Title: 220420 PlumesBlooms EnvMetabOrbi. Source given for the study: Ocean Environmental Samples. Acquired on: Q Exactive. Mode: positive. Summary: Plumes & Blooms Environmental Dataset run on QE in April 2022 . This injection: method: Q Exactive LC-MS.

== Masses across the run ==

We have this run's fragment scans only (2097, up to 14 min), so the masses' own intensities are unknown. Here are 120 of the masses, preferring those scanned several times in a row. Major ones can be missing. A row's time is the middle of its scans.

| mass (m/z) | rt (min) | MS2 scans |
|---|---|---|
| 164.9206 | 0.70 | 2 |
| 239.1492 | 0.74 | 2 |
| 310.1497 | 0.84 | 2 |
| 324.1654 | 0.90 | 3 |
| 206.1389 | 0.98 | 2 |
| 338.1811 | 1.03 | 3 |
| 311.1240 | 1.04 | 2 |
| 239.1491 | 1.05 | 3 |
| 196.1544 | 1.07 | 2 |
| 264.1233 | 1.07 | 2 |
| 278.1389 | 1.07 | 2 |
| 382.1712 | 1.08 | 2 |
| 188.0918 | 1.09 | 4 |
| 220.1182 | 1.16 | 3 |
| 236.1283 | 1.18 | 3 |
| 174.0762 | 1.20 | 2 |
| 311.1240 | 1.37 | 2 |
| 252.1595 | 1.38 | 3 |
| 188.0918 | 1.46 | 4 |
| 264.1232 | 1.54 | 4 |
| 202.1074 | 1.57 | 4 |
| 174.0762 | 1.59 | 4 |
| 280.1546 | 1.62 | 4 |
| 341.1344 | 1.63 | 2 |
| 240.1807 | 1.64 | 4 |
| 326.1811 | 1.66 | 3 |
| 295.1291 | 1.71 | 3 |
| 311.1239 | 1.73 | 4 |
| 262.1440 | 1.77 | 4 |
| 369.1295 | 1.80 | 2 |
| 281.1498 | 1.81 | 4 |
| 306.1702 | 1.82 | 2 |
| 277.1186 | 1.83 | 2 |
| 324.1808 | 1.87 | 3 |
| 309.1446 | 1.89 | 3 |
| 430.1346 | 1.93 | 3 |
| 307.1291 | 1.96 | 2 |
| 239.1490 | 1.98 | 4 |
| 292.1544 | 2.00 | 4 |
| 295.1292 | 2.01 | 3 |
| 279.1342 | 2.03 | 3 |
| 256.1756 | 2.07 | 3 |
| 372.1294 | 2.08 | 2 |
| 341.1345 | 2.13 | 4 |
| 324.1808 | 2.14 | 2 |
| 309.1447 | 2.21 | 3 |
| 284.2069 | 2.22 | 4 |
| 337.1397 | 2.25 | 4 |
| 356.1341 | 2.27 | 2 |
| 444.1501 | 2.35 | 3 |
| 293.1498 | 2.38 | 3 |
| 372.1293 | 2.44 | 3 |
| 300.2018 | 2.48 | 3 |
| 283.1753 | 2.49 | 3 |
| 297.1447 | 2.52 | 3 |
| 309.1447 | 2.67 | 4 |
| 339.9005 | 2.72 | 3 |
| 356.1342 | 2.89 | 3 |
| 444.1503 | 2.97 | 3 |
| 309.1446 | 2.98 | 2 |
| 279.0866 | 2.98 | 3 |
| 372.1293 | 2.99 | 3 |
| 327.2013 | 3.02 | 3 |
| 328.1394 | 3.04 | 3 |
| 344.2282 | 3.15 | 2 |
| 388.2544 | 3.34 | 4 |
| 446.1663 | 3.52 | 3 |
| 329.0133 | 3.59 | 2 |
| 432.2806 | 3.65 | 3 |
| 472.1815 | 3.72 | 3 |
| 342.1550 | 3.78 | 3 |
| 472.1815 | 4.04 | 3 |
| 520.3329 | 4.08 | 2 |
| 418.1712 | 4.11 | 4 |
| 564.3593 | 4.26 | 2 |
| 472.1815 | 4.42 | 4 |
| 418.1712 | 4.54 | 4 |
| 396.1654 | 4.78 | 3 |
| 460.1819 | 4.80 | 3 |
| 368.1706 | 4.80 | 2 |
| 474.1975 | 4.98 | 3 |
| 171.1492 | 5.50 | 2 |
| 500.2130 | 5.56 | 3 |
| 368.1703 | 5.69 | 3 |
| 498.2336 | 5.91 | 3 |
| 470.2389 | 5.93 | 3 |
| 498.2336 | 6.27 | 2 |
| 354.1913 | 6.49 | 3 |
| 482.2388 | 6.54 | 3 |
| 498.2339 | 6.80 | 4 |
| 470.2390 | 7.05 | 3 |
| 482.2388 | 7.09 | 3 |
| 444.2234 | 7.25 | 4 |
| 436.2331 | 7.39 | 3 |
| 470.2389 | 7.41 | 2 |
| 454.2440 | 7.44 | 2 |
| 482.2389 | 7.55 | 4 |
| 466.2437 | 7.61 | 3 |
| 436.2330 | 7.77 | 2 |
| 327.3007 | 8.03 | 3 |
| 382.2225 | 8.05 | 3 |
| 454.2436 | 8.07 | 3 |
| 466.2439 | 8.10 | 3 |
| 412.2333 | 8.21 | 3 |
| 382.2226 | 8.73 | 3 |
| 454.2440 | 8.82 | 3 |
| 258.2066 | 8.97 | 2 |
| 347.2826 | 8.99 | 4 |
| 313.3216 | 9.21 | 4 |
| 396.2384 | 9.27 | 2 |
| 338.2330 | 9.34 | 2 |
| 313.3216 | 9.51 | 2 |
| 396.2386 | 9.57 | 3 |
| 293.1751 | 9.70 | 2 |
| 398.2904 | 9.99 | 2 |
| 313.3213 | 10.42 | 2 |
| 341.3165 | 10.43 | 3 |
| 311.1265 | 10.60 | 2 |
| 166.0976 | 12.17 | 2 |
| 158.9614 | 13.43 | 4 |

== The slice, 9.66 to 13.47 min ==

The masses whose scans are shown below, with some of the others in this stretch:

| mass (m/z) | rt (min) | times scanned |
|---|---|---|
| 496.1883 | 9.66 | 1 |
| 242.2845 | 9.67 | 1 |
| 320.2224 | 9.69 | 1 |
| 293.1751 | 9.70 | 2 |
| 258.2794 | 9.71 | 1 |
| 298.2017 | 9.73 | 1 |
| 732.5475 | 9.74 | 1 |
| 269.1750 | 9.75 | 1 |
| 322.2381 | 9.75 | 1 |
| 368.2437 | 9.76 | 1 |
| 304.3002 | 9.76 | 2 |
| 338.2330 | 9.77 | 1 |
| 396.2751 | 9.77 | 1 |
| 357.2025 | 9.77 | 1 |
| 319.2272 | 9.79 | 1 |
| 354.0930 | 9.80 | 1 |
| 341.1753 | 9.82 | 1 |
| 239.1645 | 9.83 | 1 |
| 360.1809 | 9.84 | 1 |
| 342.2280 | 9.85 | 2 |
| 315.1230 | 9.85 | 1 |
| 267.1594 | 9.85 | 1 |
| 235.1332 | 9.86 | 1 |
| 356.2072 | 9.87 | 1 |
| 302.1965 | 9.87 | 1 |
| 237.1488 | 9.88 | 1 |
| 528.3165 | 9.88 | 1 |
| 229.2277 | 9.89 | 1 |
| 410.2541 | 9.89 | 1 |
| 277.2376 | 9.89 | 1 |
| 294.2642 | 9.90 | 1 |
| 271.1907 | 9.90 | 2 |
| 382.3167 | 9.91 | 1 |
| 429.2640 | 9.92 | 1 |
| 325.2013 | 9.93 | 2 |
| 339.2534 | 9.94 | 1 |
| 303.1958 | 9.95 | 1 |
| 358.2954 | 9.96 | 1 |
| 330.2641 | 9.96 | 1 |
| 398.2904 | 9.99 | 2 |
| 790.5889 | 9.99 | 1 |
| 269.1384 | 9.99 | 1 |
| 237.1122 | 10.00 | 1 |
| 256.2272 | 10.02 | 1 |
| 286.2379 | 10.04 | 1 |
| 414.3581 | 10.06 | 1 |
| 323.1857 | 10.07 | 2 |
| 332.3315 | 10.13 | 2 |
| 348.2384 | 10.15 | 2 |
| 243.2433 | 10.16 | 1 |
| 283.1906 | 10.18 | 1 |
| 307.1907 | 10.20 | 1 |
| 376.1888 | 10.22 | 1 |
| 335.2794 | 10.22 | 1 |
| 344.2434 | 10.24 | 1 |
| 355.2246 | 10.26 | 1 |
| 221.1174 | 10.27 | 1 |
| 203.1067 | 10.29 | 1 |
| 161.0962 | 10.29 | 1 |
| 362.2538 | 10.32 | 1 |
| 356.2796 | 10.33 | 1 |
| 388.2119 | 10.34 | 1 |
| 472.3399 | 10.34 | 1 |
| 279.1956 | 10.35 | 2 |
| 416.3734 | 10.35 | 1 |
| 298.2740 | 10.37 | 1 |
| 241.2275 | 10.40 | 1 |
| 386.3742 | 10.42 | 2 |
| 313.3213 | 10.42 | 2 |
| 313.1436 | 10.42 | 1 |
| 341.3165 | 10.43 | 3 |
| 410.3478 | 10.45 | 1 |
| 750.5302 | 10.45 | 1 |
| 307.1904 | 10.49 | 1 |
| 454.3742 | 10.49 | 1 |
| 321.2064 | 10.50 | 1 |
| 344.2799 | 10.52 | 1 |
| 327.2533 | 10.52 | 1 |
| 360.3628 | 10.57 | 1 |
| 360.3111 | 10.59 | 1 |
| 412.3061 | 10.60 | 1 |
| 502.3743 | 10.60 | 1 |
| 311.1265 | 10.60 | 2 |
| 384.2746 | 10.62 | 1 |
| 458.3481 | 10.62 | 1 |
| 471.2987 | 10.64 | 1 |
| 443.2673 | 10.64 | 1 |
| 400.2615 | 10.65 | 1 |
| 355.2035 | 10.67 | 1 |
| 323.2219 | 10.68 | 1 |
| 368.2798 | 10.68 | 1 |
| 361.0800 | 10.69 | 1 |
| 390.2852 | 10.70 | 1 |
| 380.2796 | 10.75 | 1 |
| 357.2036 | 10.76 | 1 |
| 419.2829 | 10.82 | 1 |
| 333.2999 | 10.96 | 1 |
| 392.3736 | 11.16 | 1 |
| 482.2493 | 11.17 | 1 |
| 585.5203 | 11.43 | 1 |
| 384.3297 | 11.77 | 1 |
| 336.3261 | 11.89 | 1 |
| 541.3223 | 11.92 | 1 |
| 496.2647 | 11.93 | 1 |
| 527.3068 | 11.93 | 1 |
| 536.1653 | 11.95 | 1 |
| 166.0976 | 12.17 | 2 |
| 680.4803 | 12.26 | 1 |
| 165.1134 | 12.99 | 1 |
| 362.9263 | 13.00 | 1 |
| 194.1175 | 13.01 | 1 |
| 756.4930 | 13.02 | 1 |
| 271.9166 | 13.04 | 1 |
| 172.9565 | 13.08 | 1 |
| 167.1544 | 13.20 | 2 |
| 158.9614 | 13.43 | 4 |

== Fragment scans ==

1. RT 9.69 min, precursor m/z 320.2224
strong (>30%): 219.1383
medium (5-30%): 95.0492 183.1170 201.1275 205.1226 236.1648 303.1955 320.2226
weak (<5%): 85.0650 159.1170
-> The ion is C19H30NO3+.
Peak assignments: 320.2226: C19H30NO3+ (precursor); 303.1955: C19H27O3+ loss of NH3; 236.1648: C14H22NO2+ loss of C5H8O; 219.1383: C14H19O2+; 205.1226: C13H17O2+; 201.1275: C14H17O+; 95.0492: C6H7O+

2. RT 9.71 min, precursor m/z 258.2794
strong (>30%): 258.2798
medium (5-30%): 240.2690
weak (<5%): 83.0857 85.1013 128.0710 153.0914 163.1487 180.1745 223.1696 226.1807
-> Best ion formula, uncertain: C16H36NO+.

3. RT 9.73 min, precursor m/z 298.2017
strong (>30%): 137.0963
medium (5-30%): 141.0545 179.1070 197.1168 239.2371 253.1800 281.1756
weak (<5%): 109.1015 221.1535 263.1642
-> The ion is C16H28NO4+.
Peak assignments: 281.1756: C16H25O4+ loss of NH3; 263.1642: C16H23O3+ loss of H2O + NH3; 253.1800: C15H25O3+ loss of CH3NO; 197.1168: C11H17O3+; 179.1070: C11H15O2+; 141.0545: C7H9O3+; 137.0963: C9H13O+

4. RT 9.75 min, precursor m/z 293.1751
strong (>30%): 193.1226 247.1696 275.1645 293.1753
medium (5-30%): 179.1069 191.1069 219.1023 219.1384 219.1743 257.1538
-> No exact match. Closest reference: Terrecyclic Acid, C=C1C(=O)CC2C3CCC(C(=O)O)C12CC3(C)C ([M+H]+ 249.1485), shifted by +44.0262 (+C2H4O). Ion C17H25O4+, neutral C17H24O4. The formula is firmer than the structure.
Peak assignments: 293.1753: C17H25O4+ (precursor); 275.1645: C17H23O3+ loss of H2O; 257.1538: C17H21O2+ loss of 2 H2O; 247.1696: C16H23O2+ loss of CH2O2; 219.1743: C15H23O+ loss of C2H2O3; 219.1384: C14H19O2+ loss of C3H6O2; 219.1023: C13H15O3+ loss of C4H10O; 191.1069: C12H15O2+

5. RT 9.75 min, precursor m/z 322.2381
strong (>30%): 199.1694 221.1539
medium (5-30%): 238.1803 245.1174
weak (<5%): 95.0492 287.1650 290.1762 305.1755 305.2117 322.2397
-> Best ion formula, uncertain: C19H32NO3+.
Peak assignments: 322.2397: C19H32NO3+ (precursor); 238.1803: C14H24NO2+ loss of C5H8O; 221.1539: C14H21O2+; 199.1694: C12H23O2+

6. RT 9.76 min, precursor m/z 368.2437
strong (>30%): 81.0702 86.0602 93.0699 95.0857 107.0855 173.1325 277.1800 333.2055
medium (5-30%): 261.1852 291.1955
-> The ion is C20H34NO5+.
Peak assignments: 333.2055: C20H29O4+ loss of H2O + NH3; 291.1955: C18H27O3+ loss of C2H7NO2; 277.1800: C17H25O3+ loss of C3H9NO2; 261.1852: C17H25O2+; 173.1325: C13H17+; 107.0855: C8H11+; 95.0857: C7H11+; 93.0699: C7H9+; 81.0702: C6H9+

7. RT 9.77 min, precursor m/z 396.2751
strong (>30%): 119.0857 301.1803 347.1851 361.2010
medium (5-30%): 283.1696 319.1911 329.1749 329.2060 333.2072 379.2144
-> Best ion formula, uncertain: C22H38NO5+.
Ranked candidates for C22H34O5 [M+NH4]+: Pleuromutilin, C=CC1(C)CC(OC(=O)CO)C2(C)C(C)CCC3(CCC(=O)C32)C(C)C1O 31%; C=CC1(C)CC(OC(=O)CO)C2(C)CCC(C)C3(CCC(=O)C23)C(C)C1O 3%; other 66%
Peak assignments: 333.2072: C20H29O4+; 319.1911: C19H27O4+; 301.1803: C19H25O3+; 283.1696: C19H23O2+; 119.0857: C9H11+

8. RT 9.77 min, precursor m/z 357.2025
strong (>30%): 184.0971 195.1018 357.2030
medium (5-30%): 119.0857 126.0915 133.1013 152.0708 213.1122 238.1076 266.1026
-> Small ions: 152.0708 C8H10NO2+, 133.1013 C10H13+, 126.0915 C7H12NO+, 119.0857 C9H11+. Formula candidates: C17H29N2O6+ 0.39.

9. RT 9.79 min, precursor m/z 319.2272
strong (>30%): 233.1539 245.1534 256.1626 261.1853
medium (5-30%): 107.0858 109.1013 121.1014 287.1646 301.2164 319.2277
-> The ion is C20H31O3+.
Peak assignments: 319.2277: C20H31O3+ (precursor); 301.2164: C20H29O2+ loss of H2O; 261.1853: C17H25O2+ loss of C3H6O; 245.1534: C16H21O2+ loss of C4H10O; 233.1539: C15H21O2+ loss of C5H10O; 121.1014: C9H13+; 109.1013: C8H13+; 107.0858: C8H11+

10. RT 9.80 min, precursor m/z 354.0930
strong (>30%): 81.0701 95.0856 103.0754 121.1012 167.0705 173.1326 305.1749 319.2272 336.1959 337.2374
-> Small ions: 167.0705 C9H11O3+, 121.1012 C9H13+, 103.0754 C5H11O2+, 95.0856 C7H11+, 81.0701 C6H9+.

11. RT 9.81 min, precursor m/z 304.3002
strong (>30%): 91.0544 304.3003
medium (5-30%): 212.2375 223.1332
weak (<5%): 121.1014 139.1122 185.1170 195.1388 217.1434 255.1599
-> The ion is C21H38N+. Likely class: Benzene and substituted derivatives. A better scan would help confirm this.
Peak assignments: 304.3003: C21H38N+ (precursor); 212.2375: C14H30N+ loss of C7H8; 121.1014: C9H13+; 91.0544: C7H7+

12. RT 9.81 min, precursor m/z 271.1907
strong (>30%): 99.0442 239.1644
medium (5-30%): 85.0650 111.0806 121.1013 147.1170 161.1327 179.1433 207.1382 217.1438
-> Likely formula C15H26O4 ([M+H]+, ion C15H27O4+).
Peak assignments: 239.1644: C14H23O3+ loss of CH4O; 217.1438: C11H21O4+ loss of C4H6; 207.1382: C13H19O2+; 179.1433: C12H19O+ loss of C3H8O3; 161.1327: C12H17+; 147.1170: C11H15+; 121.1013: C9H13+; 111.0806: C7H11O+; 99.0442: C5H7O2+; 85.0650: C5H9O+

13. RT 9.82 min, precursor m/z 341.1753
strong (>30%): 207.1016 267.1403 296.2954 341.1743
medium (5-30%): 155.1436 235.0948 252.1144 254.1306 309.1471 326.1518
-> The ion is C21H25O4+.
Peak assignments: 341.1743: C21H25O4+ (precursor); 326.1518: C20H22O4+•; 254.1306: C17H18O2+•; 252.1144: C17H16O2+•; 207.1016: C12H15O3+; 155.1436: C10H19O+

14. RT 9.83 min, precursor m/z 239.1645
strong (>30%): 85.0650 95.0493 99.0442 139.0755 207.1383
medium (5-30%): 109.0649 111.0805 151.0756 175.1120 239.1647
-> The ion is C14H23O3+.
Peak assignments: 239.1647: C14H23O3+ (precursor); 207.1383: C13H19O2+ loss of CH4O; 175.1120: C12H15O+; 151.0756: C9H11O2+ loss of C5H12O; 139.0755: C8H11O2+; 111.0805: C7H11O+; 109.0649: C7H9O+; 99.0442: C5H7O2+; 95.0493: C6H7O+; 85.0650: C5H9O+

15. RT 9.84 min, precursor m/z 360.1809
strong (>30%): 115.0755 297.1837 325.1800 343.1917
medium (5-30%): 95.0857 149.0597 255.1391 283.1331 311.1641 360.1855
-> Best ion formula, uncertain: C20H26NO5+.
Peak assignments: 283.1331: C18H19O3+ loss of C2H7NO2; 255.1391: C17H19O2+; 149.0597: C9H9O2+; 115.0755: C6H11O2+; 95.0857: C7H11+

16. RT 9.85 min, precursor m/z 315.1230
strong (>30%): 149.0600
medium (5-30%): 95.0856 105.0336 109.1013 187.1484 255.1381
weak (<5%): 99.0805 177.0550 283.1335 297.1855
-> [M+H]+ of C18H18O5, probably Diethylene glycol dibenzoate, O=C(OCCOCCOC(=O)c1ccccc1)c1ccccc1.
Ranked candidates for C18H18O5 [M+H]+: Diethylene glycol dibenzoate, O=C(OCCOCCOC(=O)c1ccccc1)c1ccccc1 75%; other 25%
Peak assignments: 177.0550: C10H9O3+; 149.0600: C9H9O2+ (piece *CCOC(=O)c1ccccc1); 109.1013: C8H13+; 105.0336: C7H5O+ benzoyl; 95.0856: C7H11+

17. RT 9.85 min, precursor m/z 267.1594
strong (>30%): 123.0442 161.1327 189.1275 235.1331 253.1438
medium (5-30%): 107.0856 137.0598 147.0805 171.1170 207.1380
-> Likely formula C15H22O4 ([M+H]+, ion C15H23O4+).
Peak assignments: 253.1438: C14H21O4+ loss of CH2; 235.1331: C14H19O3+ loss of CH4O; 207.1380: C13H19O2+ loss of C2H4O2; 189.1275: C13H17O+ loss of C2H6O3; 171.1170: C13H15+; 161.1327: C12H17+; 147.0805: C10H11O+; 137.0598: C8H9O2+; 123.0442: C7H7O2+; 107.0856: C8H11+

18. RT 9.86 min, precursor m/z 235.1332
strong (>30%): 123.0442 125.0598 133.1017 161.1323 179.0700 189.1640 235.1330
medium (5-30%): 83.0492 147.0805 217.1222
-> The ion is C14H19O3+. May be an in-source fragment.
Peak assignments: 235.1330: C14H19O3+ (precursor); 217.1222: C14H17O2+ loss of H2O; 179.0700: C10H11O3+ loss of C4H8; 161.1323: C12H17+ loss of C2H2O3; 147.0805: C10H11O+ loss of C4H8O2; 133.1017: C10H13+; 125.0598: C7H9O2+; 123.0442: C7H7O2+; 83.0492: C5H7O+

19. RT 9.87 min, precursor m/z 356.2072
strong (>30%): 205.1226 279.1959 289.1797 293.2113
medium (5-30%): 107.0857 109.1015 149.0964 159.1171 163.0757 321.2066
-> Best ion formula, uncertain: C18H30NO6+. Another ion of the same compound would help confirm this.
Peak assignments: 279.1959: C17H27O3+ loss of CH3NO3; 205.1226: C13H17O2+; 163.0757: C10H11O2+; 159.1171: C12H15+; 149.0964: C10H13O+; 109.1015: C8H13+; 107.0857: C8H11+

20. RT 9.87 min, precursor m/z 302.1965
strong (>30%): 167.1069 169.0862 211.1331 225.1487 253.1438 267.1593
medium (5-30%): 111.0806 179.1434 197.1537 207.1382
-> The ion is C15H28NO5+.
Peak assignments: 267.1593: C15H23O4+ loss of H2O + NH3; 253.1438: C14H21O4+; 225.1487: C13H21O3+ loss of C2H7NO2; 211.1331: C12H19O3+ loss of C3H9NO2; 207.1382: C13H19O2+; 197.1537: C12H21O2+; 179.1434: C12H19O+; 169.0862: C9H13O3+; 167.1069: C10H15O2+; 111.0806: C7H11O+

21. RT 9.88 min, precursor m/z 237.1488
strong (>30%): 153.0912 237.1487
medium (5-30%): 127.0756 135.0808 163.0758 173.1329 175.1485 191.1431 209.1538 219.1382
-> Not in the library, but it fragments like Terrecyclic Acid (C=C1C(=O)CC2C3CCC(C(=O)O)C12CC3(C)C) offset by -12.0000 = -C. Likely C14H20O3, observed as [M+H]+. Treat the relationship as a lead only.
Peak assignments: 237.1487: C14H21O3+ (precursor); 219.1382: C14H19O2+ loss of H2O; 209.1538: C13H21O2+ loss of CO; 191.1431: C13H19O+ loss of CH2O2; 175.1485: C13H19+ loss of CH2O3; 173.1329: C13H17+ loss of CH2O2 + H2O; 163.0758: C10H11O2+ loss of C4H10O; 153.0912: C9H13O2+ loss of C5H8O; 135.0808: C9H11O+

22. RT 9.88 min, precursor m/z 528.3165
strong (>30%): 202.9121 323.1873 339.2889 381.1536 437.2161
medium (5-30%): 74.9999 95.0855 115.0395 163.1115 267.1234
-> Likely formula C27H42O9 ([M+NH4]+, ion C27H46NO9+).
Peak assignments: 339.2889: C21H39O3+; 267.1234: C14H19O5+; 163.1115: C11H15O+; 115.0395: C5H7O3+; 95.0855: C7H11+

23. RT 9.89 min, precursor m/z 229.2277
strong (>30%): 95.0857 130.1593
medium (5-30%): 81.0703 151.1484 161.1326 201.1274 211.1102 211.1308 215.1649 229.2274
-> Likely formula C13H28N2O ([M+H]+, ion C13H29N2O+). A better scan would help confirm this.
Ranked candidates for C13H28N2O [M+H]+: 1,1,3-tributylurea, CCCCNC(=O)N(CCCC)CCCC 20%; other 80%
Peak assignments: 229.2274: C13H29N2O+ (precursor); 151.1484: C11H19+; 130.1593: C8H20N+ loss of C5H9NO; 95.0857: C7H11+; 81.0703: C6H9+

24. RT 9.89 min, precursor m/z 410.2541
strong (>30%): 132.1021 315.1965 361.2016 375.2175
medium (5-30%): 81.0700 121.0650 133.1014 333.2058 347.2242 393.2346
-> The ion is C22H36NO6+.
Peak assignments: 375.2175: C22H31O5+ loss of H2O + NH3; 361.2016: C21H29O5+; 333.2058: C20H29O4+ loss of C2H7NO2; 315.1965: C20H27O3+; 133.1014: C10H13+; 121.0650: C8H9O+; 81.0700: C6H9+

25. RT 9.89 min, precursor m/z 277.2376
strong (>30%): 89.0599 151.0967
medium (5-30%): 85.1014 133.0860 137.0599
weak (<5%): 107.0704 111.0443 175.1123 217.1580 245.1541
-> Likely formula C15H32O4 ([M+H]+, ion C15H33O4+).
Ranked candidates for C15H32O4 [M+H]+: 2-[2-(2-nonoxyethoxy)ethoxy]ethanol, CCCCCCCCCOCCOCCOCCO 44%; other 56%
Peak assignments: 151.0967: C6H15O4+; 107.0704: C4H11O3+; 85.1014: C6H13+

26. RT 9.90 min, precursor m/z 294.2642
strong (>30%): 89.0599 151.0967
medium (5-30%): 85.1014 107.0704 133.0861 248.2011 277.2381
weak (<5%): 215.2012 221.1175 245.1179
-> Appears at about the same time as scan 25, and together they fit one molecule, C15H32O4, as [M+H]+ there and [M+NH4]+ here. That would make the ion C15H36NO4+.
Ranked candidates for C15H32O4 [M+NH4]+: 2-[2-(2-nonoxyethoxy)ethoxy]ethanol, CCCCCCCCCOCCOCCOCCO 45%; 2-[2-[2-(7-methyloctoxy)ethoxy]ethoxy]ethanol, CC(C)CCCCCCOCCOCCOCCO 4%; other 51%
Peak assignments: 277.2381: C15H33O4+ loss of NH3; 151.0967: C6H15O4+; 107.0704: C4H11O3+; 85.1014: C6H13+

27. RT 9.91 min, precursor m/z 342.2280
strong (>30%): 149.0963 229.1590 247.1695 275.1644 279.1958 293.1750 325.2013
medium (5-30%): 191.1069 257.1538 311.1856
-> Likely formula C18H28O5 ([M+NH4]+, ion C18H32NO5+).
Peak assignments: 325.2013: C18H29O5+ loss of NH3; 311.1856: C17H27O5+ loss of CH5N; 293.1750: C17H25O4+; 279.1958: C17H27O3+ loss of CH5NO2; 275.1644: C17H23O3+; 257.1538: C17H21O2+; 247.1695: C16H23O2+; 229.1590: C16H21O+; 149.0963: C10H13O+

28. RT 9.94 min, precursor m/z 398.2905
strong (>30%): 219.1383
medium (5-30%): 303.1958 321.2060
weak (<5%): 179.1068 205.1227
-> Best ion formula, uncertain: C22H40NO5+. A better scan would help confirm this. Much of the strong signal is not assigned to this ion.

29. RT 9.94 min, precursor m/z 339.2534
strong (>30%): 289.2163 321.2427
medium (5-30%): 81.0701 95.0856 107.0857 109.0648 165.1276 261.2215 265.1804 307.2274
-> Likely formula C20H34O4 ([M+H]+, ion C20H35O4+).
Peak assignments: 321.2427: C20H33O3+ loss of H2O; 307.2274: C19H31O3+ loss of CH4O; 289.2163: C19H29O2+; 265.1804: C16H25O3+ loss of C4H10O; 261.2215: C18H29O+ loss of C2H6O3; 165.1276: C11H17O+; 109.0648: C7H9O+; 107.0857: C8H11+; 95.0856: C7H11+; 81.0701: C6H9+

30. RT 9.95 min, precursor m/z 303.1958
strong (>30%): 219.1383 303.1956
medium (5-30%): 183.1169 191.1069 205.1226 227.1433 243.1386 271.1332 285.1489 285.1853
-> The ion is C19H27O3+.
Peak assignments: 303.1956: C19H27O3+ (precursor); 285.1853: C19H25O2+ loss of H2O; 243.1386: C16H19O2+ loss of C3H8O; 227.1433: C16H19O+ loss of C3H8O2; 219.1383: C14H19O2+ loss of C5H8O; 205.1226: C13H17O2+ loss of C6H10O; 191.1069: C12H15O2+; 183.1169: C14H15+

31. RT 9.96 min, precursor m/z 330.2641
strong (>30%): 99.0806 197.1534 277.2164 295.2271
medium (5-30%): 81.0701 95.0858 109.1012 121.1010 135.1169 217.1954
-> The ion is C18H36NO4+.
Peak assignments: 295.2271: C18H31O3+ loss of H2O + NH3; 277.2164: C18H29O2+ loss of 2 H2O + NH3; 217.1954: C16H25+; 197.1534: C12H21O2+; 135.1169: C10H15+; 121.1010: C9H13+; 109.1012: C8H13+; 99.0806: C6H11O+; 95.0858: C7H11+; 81.0701: C6H9+

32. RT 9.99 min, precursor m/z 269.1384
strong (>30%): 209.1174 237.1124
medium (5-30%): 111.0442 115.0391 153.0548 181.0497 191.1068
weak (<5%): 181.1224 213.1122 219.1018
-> The ion is C14H21O5+.
Peak assignments: 237.1124: C13H17O4+ loss of CH4O; 209.1174: C12H17O3+ loss of C2H4O2; 191.1068: C12H15O2+ loss of C2H6O3; 181.1224: C11H17O2+ loss of C3H4O3; 181.0497: C9H9O4+ loss of C5H12O; 153.0548: C8H9O3+; 115.0391: C5H7O3+; 111.0442: C6H7O2+

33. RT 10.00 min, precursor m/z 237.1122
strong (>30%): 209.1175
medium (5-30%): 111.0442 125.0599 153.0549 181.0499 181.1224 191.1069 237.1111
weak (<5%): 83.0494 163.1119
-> The ion is C13H17O4+.
Peak assignments: 237.1111: C13H17O4+ (precursor); 209.1175: C12H17O3+ loss of CO; 191.1069: C12H15O2+ loss of CH2O2; 181.1224: C11H17O2+ loss of C2O2; 181.0499: C9H9O4+ loss of C4H8; 163.1119: C11H15O+ loss of C2H2O3; 153.0549: C8H9O3+ loss of C5H8O; 125.0599: C7H9O2+; 111.0442: C6H7O2+; 83.0494: C5H7O+

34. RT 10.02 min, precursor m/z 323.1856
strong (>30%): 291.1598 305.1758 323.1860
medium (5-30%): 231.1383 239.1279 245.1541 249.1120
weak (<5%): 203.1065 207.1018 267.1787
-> Likely formula C18H26O5 ([M+H]+, ion C18H27O5+).
Peak assignments: 323.1860: C18H27O5+ (precursor); 305.1758: C18H25O4+ loss of H2O; 291.1598: C17H23O4+ loss of CH4O; 249.1120: C14H17O4+ loss of C4H10O; 245.1541: C16H21O2+ loss of C2H6O3; 239.1279: C13H19O4+ loss of C5H8O; 231.1383: C15H19O2+ loss of C3H8O3; 207.1018: C12H15O3+; 203.1065: C13H15O2+

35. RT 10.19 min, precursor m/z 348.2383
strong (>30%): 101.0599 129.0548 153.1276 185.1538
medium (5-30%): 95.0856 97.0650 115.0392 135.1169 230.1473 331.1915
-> Tentatively 6-(5-hexoxy-5-oxopentanoyl)oxyhexanoic acid, CCCCCCOC(=O)CCCC(=O)OCCCCCC(=O)O or a related isomer (C17H30O6, [M+NH4]+).
Peak assignments: 185.1538: C11H21O2+; 153.1276: C10H17O+; 135.1169: C10H15+; 129.0548: C6H9O3+; 115.0392: C5H7O3+; 101.0599: C5H9O2+; 97.0650: C6H9O+; 95.0856: C7H11+

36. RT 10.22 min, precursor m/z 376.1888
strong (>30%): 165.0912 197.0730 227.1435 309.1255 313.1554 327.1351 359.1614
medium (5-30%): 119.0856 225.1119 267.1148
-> Likely formula C22H27NO3 ([M+Na]+, ion C22H27NNaO3+). Another ion of the same compound would help confirm this.
Peak assignments: 359.1614: C22H24NaO3+ loss of NH3; 227.1435: C16H19O+; 225.1119: C13H16NNaO+•; 165.0912: C10H13O2+; 119.0856: C9H11+

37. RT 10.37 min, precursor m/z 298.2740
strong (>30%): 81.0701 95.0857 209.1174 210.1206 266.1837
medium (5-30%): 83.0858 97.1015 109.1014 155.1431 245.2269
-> The ion is C18H36NO2+.

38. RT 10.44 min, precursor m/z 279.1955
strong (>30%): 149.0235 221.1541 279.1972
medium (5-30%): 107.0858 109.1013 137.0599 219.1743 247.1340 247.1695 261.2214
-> The ion is C17H27O3+.

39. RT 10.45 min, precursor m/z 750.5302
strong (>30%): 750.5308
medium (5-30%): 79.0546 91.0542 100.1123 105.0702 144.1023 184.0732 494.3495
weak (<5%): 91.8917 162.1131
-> Small ions: 162.1131 C7H16NO3+, 144.1023 C7H14NO2+, 105.0702 C8H9+, 100.1123 C6H14N+, 91.0542 C7H7+, 79.0546 C6H7+. Commonly read as 91.0542 (benzyl or tropylium), though other structures fit. Formula candidates: C46H72NO7+ 0.50.

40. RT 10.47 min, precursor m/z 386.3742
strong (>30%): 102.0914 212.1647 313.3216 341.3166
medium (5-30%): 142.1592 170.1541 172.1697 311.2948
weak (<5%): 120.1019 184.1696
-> Best ion formula, uncertain: C22H48N3O2+. A better scan would help confirm this.
Peak assignments: 341.3166: C20H41N2O2+ loss of C2H7N; 313.3216: C19H41N2O+ loss of C3H7NO; 311.2948: C20H39O2+ loss of C2H9N3; 212.1647: C12H22NO2+; 172.1697: C10H22NO+; 170.1541: C10H20NO+; 142.1592: C9H20N+; 102.0914: C5H12NO+

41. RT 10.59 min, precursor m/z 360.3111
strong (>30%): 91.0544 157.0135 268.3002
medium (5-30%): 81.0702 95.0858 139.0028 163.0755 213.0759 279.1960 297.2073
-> Best ion formula, uncertain: C20H42NO4+.
Peak assignments: 268.3002: C18H38N+ loss of C2H4O4; 95.0858: C7H11+; 91.0544: C7H7+; 81.0702: C6H9+

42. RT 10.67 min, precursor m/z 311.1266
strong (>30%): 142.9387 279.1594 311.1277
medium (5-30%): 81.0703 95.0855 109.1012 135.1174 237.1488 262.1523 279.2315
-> Small ions: 135.1174 C10H15+, 109.1012 C8H13+, 95.0855 C7H11+, 81.0703 C6H9+.

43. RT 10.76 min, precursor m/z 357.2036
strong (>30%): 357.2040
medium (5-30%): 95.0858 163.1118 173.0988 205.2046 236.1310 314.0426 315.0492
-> The ion is C20H30NaO4+. Another ion of the same compound would help confirm this.

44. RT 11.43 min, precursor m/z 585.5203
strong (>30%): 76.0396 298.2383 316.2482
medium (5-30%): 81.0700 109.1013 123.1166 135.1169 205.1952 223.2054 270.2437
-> Formula candidates: C34H69N2O5+ 0.75. Under C34H69N2O5+: peaks explained: 316.2482 C17H34NO4+, 298.2383 C17H32NO3+, 270.2437 C16H32NO2+, 223.2054 C15H27O+, 205.1952 C15H25+, 135.1169 C10H15+, 123.1166 C9H15+, 109.1013 C8H13+, 81.0700 C6H9+, 76.0396 C2H6NO2+.

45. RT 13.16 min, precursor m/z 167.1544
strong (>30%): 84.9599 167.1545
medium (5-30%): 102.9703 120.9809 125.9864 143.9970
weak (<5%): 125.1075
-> Best ion formula, uncertain: C10H19N2+. The call may need more than this one scan. Much of the strong signal is not assigned to this ion.

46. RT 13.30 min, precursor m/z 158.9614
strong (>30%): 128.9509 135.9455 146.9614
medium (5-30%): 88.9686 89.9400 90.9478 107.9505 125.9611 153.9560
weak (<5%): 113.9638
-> Likely salt cluster ion.

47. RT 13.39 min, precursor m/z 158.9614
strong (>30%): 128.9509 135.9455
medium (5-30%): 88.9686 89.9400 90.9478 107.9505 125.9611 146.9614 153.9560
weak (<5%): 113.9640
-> Likely salt cluster ion.

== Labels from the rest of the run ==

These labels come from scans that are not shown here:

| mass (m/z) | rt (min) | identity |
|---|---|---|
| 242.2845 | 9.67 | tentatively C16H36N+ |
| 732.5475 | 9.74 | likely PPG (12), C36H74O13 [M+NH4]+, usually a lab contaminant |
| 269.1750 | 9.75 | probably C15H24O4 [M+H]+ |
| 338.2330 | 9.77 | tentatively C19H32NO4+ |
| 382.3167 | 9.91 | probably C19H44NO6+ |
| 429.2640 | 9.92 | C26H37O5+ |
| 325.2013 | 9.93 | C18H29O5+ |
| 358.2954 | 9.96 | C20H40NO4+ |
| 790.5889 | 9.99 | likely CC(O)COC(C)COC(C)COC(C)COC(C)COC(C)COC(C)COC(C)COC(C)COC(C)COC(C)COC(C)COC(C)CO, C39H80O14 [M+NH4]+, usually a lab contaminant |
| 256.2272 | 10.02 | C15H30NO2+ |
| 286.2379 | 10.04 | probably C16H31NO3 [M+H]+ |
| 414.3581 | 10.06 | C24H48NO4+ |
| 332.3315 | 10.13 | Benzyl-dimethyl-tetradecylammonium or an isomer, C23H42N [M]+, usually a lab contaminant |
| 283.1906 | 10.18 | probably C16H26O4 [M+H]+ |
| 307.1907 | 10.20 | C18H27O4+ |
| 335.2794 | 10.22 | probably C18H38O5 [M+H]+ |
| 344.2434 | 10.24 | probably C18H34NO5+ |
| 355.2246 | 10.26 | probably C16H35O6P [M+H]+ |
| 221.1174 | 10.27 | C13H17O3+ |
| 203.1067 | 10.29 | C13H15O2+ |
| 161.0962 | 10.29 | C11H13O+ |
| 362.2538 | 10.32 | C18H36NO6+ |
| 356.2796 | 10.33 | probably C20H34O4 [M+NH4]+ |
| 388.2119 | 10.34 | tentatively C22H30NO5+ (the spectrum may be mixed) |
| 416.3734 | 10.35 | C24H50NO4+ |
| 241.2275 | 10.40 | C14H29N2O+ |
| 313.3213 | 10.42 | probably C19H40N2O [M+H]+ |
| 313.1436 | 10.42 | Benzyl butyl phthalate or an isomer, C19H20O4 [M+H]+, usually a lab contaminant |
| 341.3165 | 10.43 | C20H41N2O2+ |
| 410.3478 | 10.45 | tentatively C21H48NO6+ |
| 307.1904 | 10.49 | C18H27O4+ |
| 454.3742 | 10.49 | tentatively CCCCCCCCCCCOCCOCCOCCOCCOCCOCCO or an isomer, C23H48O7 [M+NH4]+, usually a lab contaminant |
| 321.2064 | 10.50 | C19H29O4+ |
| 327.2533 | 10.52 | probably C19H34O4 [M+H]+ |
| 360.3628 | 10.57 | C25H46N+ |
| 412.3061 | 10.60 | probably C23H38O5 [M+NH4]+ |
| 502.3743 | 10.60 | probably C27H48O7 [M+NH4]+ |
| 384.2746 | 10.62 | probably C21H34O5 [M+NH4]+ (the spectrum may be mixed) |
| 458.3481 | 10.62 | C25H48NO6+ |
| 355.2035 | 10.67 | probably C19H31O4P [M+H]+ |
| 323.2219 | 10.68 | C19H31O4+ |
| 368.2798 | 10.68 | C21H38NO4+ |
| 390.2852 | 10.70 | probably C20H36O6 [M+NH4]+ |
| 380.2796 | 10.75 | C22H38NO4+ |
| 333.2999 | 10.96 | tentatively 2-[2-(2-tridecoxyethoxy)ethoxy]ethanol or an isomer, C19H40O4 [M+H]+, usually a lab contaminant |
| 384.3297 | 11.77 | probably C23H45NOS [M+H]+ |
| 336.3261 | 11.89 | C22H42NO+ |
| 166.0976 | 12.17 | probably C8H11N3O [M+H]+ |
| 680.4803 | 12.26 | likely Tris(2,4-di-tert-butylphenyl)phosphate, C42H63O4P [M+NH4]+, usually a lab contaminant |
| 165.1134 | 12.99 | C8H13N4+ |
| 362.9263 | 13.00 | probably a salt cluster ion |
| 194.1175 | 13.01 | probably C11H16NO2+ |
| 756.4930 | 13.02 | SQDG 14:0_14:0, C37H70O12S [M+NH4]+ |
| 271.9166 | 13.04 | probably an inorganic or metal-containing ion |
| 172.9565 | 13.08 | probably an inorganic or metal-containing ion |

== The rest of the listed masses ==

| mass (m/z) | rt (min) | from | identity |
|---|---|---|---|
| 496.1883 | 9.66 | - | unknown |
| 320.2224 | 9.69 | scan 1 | C19H30NO3+ |
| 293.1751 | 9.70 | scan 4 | probably C17H24O4 [M+H]+ |
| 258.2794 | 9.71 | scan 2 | tentatively C16H36NO+ |
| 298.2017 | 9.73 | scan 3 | C16H28NO4+ |
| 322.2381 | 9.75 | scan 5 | tentatively C19H32NO3+ |
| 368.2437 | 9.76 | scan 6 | C20H34NO5+ |
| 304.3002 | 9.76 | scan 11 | probably C21H38N+ |
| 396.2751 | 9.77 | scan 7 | tentatively C22H38NO5+ |
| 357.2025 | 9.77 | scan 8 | unknown |
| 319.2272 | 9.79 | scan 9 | C20H31O3+ |
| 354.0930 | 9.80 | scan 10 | unknown |
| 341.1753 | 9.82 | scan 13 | C21H25O4+ |
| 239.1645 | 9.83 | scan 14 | C14H23O3+ |
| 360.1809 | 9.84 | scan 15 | tentatively C20H26NO5+ |
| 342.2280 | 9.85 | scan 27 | probably C18H28O5 [M+NH4]+ |
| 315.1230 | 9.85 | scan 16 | likely Diethylene glycol dibenzoate, C18H18O5 [M+H]+, usually a lab contaminant |
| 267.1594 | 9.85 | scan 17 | probably C15H22O4 [M+H]+ |
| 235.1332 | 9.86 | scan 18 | C14H19O3+ |
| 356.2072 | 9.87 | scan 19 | tentatively C18H30NO6+ |
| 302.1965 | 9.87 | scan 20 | C15H28NO5+ |
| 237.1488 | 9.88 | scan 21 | probably C14H20O3 [M+H]+ |
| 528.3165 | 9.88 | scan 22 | probably C27H42O9 [M+NH4]+ |
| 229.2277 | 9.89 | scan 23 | probably C13H28N2O [M+H]+ |
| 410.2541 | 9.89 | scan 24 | C22H36NO6+ |
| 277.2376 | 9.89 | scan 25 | probably C15H32O4 [M+H]+ |
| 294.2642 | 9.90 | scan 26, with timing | probably [M+NH4]+ of the molecule that gives 277.2376 (C15H32O4) |
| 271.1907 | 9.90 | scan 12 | probably C15H26O4 [M+H]+ |
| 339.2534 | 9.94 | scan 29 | probably C20H34O4 [M+H]+ |
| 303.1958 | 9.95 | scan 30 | C19H27O3+ |
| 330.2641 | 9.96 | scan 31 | C18H36NO4+ |
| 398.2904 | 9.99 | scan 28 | tentatively C22H40NO5+ (the spectrum may be mixed) |
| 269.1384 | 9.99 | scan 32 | C14H21O5+ |
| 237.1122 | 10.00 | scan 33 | C13H17O4+ |
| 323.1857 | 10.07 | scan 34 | probably C18H26O5 [M+H]+ |
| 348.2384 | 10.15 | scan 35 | tentatively 6-(5-hexoxy-5-oxopentanoyl)oxyhexanoic acid or an isomer, C17H30O6 [M+NH4]+, usually a lab contaminant |
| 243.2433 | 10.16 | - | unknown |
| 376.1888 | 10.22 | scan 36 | probably C22H27NO3 [M+Na]+ |
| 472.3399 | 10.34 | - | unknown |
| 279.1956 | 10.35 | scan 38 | probably C17H27O3+ |
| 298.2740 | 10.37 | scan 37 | probably C18H36NO2+ |
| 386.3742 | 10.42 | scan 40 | tentatively C22H48N3O2+ |
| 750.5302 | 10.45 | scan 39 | unknown |
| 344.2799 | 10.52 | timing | probably [M+NH4]+ of the molecule that gives 327.2533 (C19H34O4) |
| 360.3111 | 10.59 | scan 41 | tentatively C20H42NO4+ |
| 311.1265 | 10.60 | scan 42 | unknown |
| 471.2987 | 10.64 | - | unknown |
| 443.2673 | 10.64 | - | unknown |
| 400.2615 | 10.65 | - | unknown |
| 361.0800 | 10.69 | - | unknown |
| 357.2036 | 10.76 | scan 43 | probably C20H30NaO4+ |
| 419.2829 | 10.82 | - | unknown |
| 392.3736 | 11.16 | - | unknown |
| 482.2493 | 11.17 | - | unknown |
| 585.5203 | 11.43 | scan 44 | unknown |
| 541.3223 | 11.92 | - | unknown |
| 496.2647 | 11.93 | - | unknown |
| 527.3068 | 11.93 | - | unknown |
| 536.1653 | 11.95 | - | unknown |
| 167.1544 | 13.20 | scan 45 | tentatively C10H19N2+ (the spectrum may be mixed) |
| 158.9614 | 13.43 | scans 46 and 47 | probably a salt cluster ion |

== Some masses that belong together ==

- At 9.89 min, 2 masses probably come from one molecule, C15H32O4: 277.2376 [M+H]+ and 294.2642 [M+NH4]+.
- At 10.52 min, 2 masses probably come from one molecule, C19H34O4: 327.2533 [M+H]+ and 344.2799 [M+NH4]+.